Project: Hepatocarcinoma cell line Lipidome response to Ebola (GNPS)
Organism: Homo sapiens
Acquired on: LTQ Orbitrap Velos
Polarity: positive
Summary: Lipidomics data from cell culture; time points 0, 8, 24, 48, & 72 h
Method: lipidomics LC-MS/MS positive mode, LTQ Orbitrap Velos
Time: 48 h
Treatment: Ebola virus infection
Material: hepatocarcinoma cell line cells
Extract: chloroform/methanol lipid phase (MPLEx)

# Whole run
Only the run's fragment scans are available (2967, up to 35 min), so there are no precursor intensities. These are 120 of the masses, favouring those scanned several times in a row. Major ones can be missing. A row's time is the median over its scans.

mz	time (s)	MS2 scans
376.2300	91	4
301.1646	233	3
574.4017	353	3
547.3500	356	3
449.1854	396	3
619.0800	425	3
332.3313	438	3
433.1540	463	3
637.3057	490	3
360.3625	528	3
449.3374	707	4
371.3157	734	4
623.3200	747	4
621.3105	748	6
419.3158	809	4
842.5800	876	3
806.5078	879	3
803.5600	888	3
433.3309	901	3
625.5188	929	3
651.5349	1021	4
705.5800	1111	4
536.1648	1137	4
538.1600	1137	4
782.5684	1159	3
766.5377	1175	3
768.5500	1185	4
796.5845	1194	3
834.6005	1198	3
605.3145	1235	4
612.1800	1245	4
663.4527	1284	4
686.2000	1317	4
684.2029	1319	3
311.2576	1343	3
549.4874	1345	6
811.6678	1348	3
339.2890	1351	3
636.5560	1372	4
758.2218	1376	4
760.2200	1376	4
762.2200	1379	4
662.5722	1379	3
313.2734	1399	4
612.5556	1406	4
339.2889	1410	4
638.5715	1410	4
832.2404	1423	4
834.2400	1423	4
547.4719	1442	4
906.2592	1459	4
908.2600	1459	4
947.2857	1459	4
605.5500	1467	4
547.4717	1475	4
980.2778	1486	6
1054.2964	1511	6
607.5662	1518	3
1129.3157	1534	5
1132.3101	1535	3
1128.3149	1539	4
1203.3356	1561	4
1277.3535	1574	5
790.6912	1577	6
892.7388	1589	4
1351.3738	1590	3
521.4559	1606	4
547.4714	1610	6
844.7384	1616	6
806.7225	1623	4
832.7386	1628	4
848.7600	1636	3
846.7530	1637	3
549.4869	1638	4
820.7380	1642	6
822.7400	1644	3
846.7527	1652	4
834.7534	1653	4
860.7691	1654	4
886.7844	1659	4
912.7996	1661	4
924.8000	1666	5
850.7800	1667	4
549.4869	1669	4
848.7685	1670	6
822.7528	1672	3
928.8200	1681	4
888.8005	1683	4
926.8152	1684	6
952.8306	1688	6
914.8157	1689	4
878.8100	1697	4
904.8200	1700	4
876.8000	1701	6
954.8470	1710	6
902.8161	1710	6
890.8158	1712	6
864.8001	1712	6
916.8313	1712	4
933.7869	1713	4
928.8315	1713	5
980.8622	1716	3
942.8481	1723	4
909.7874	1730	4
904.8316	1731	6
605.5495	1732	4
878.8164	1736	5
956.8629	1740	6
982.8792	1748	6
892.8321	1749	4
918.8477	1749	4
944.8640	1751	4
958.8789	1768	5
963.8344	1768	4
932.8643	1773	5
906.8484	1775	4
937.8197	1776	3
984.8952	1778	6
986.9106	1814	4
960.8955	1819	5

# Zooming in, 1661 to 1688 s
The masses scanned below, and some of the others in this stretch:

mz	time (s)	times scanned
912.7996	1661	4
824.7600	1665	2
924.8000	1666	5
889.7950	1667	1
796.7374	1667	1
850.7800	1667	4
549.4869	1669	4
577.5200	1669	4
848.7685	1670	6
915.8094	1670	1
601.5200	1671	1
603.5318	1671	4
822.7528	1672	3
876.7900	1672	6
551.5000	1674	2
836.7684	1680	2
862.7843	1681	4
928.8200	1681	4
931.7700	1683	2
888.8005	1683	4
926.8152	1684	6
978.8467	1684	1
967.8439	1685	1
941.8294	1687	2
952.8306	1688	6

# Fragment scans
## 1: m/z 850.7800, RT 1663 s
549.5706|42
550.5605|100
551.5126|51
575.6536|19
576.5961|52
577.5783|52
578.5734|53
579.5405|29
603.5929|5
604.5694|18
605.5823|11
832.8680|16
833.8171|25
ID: Best ion formula, uncertain: C53H102NO6+. The selected precursor is its M+2 isotope peak.

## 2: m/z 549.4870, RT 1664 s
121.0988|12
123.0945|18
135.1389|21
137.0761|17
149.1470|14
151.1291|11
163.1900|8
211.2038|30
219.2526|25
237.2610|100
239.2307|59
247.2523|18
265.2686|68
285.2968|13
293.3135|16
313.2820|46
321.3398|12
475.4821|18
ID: Best ion formula, uncertain: C35H65O4+. A better scan would help confirm this. Much of the strong signal is not assigned to this ion.

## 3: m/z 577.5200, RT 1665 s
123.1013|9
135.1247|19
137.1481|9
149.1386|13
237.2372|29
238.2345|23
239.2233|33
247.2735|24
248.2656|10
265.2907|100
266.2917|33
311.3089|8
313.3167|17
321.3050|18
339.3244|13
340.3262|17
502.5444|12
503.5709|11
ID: Composition C37H69O4+; not identified further. A better scan would help confirm this.

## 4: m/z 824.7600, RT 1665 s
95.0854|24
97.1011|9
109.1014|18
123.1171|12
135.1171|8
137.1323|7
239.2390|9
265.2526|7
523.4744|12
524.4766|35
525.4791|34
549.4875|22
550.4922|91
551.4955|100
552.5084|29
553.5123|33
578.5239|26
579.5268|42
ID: Best ion formula, uncertain: C51H100NO6+. The selected precursor is its M+2 isotope peak.

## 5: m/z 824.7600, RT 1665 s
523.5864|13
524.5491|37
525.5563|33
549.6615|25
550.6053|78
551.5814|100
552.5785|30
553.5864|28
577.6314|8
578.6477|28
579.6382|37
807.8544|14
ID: Best ion formula, uncertain: C51H100NO6+. The selected precursor is its M+2 isotope peak.

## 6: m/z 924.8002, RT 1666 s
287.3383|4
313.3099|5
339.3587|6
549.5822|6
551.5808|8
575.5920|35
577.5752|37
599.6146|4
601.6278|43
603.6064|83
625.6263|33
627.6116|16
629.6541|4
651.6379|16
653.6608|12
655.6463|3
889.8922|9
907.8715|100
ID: Best ion formula, uncertain: C59H106NO6+.

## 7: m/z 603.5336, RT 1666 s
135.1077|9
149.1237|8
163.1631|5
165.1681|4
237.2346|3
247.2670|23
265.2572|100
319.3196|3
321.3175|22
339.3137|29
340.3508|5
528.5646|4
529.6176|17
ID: Best ion formula, uncertain: C39H71O4+. Much of the strong signal is not assigned to this ion.

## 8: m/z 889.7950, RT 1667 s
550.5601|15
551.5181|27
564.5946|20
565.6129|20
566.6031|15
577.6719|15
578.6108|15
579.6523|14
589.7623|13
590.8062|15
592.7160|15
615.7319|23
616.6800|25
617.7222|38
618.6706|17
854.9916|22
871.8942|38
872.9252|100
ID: Best ion formula, uncertain: C55H105N2O6+. This ion alone may not settle the call.

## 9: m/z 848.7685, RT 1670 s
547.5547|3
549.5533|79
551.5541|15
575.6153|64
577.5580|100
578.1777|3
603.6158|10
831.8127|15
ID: Best ion formula, uncertain: C53H102NO6+.
Assigned peaks: 577.5580 = C38H73O3+; 575.6153 = C40H79O+

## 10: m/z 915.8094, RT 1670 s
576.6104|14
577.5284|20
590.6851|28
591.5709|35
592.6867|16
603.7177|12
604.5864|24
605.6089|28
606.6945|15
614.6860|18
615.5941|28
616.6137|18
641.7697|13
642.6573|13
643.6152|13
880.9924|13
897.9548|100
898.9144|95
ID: Best ion formula, uncertain: C57H107N2O6+. This ion alone may not settle the call.

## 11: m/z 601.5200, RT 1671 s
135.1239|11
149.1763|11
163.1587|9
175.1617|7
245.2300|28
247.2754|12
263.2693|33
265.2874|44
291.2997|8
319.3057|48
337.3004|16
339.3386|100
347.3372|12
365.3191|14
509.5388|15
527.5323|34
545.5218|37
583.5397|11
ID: Best ion formula, uncertain: C39H69O4+. A better scan would help confirm this. Much of the strong signal is not assigned to this ion.

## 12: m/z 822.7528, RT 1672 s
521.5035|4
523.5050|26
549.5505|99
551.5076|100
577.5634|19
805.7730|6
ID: Best ion formula, uncertain: C51H100NO6+.

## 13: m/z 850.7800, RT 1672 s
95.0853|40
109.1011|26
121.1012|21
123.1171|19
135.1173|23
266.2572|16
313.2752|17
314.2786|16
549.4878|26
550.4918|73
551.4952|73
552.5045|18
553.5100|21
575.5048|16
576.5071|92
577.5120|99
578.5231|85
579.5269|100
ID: Best ion formula, uncertain: C53H102NO6+. The selected precursor is its M+2 isotope peak.

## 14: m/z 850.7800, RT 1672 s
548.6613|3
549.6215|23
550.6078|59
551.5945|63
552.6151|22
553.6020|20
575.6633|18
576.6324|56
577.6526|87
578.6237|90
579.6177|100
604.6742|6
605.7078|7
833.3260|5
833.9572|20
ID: Best ion formula, uncertain: C53H102NO6+. The selected precursor is its M+2 isotope peak.

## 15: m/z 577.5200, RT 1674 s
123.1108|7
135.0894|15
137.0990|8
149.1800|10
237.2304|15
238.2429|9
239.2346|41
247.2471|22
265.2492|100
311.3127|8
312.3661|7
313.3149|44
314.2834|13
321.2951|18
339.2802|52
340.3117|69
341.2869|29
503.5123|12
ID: Composition C37H69O4+; not identified further. A better scan would help confirm this. Much of the strong signal is not assigned to this ion.

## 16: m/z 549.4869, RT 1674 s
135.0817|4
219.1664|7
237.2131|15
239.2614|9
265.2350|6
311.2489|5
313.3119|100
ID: C35H65O4+; most likely C35H66O5 as [M+H-H2O]+. No structure assigned. Likely class: Glycerolipids. A better scan would help confirm this.
Assigned peaks: 313.3119 = C20H41O2+

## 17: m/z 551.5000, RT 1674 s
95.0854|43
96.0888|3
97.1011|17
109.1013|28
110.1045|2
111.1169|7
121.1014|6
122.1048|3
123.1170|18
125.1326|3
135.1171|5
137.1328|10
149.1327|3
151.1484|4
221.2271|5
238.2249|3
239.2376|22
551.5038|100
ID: Low-mass fragments fit 151.1484 C11H19+, 149.1327 C11H17+, 137.1328 C10H17+, 135.1171 C10H15+, 125.1326 C9H17+, 123.1170 C9H15+, 121.1014 C9H13+, 111.1169 C8H15+, 109.1013 C8H13+, 97.1011 C7H13+, 95.0854 C7H11+. Ranked ion formulas (unconfirmed): C35H67O4+ 0.31. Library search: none.

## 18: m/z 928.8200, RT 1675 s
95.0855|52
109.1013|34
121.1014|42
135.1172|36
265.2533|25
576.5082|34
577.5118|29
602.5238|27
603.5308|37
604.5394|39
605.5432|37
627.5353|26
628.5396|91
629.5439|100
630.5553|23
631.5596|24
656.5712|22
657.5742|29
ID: Best ion formula, uncertain: C59H108NO6+. The selected precursor is its M+2 isotope peak.

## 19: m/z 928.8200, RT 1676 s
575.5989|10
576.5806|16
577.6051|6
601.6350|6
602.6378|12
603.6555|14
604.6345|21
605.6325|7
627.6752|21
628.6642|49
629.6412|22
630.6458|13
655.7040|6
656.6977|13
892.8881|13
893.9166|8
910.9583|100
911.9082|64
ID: Best ion formula, uncertain: C59H108NO6+. The selected precursor is its M+2 isotope peak.

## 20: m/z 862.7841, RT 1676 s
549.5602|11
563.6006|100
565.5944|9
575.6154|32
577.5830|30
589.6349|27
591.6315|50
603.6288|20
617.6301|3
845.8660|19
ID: Best ion formula, uncertain: C54H104NO6+.
Assigned peaks: 575.6154 = C40H79O+; 565.5944 = C38H77O2+; 549.5602 = C37H73O2+

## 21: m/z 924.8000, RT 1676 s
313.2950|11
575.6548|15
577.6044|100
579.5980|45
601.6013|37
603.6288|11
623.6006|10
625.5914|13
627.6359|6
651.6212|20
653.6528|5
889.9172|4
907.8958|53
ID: Best ion formula, uncertain: C59H106NO6+.

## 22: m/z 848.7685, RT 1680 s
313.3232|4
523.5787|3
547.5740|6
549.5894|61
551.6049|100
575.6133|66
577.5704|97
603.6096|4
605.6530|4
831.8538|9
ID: Best ion formula, uncertain: C53H102NO6+.

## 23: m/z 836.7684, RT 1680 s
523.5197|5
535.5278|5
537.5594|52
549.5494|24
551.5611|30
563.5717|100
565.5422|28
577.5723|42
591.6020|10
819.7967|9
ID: Composition C52H102NO6+; not identified further. A better scan would help confirm this.

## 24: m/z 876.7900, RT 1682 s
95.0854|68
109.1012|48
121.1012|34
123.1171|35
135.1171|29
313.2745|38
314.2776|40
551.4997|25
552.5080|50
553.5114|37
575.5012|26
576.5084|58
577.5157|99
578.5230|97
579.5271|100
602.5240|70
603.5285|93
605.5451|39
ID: Best ion formula, uncertain: C55H104NO6+. The selected precursor is its M+2 isotope peak.

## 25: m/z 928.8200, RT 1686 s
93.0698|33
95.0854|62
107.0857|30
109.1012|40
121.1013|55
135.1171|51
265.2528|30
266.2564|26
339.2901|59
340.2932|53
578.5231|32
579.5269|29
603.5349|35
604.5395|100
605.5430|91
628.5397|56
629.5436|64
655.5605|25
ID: Best ion formula, uncertain: C59H108NO6+. The selected precursor is its M+2 isotope peak.

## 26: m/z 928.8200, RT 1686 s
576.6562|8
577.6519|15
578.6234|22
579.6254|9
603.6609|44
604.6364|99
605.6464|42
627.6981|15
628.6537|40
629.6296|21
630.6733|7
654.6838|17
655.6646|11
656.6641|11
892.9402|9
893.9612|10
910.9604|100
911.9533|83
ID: Best ion formula, uncertain: C59H108NO6+. The selected precursor is its M+2 isotope peak.

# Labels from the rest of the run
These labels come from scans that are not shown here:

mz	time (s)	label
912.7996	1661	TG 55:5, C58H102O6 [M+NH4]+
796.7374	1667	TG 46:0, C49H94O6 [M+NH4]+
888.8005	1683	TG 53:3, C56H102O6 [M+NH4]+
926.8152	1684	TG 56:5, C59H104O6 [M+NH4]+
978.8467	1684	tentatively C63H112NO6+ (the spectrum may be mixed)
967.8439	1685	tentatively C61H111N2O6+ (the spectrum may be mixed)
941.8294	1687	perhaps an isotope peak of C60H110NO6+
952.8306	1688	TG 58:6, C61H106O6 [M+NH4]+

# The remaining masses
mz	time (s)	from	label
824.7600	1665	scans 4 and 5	perhaps an isotope peak of C51H100NO6+
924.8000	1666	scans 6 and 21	tentatively C59H106NO6+
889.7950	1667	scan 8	tentatively C55H105N2O6+
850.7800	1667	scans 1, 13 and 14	perhaps an isotope peak of C53H102NO6+
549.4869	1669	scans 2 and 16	probably C35H66O5 [M+H-H2O]+
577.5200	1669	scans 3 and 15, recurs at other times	probably C37H69O4+ (perhaps background, or a peak's tail)
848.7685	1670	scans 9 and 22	tentatively C53H102NO6+
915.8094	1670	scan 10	tentatively C57H107N2O6+
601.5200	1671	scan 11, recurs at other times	tentatively C39H69O4+ (the spectrum may be mixed) (perhaps background, or a peak's tail)
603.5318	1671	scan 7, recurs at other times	tentatively C39H71O4+ (the spectrum may be mixed) (perhaps background, or a peak's tail)
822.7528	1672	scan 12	tentatively C51H100NO6+
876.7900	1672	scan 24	perhaps an isotope peak of C55H104NO6+
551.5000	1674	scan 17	unknown
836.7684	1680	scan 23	probably C52H102NO6+
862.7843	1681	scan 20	tentatively C54H104NO6+
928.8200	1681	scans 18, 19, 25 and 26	perhaps an isotope peak of C59H108NO6+
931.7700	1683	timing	probably [M+Na]+ of the molecule that gives 926.8152 (TG 56:5)

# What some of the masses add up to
- At 1684 s, 2 masses probably come from one molecule, TG 56:5 (C59H104O6): 926.8152 [M+NH4]+ and 931.7700 [M+Na]+.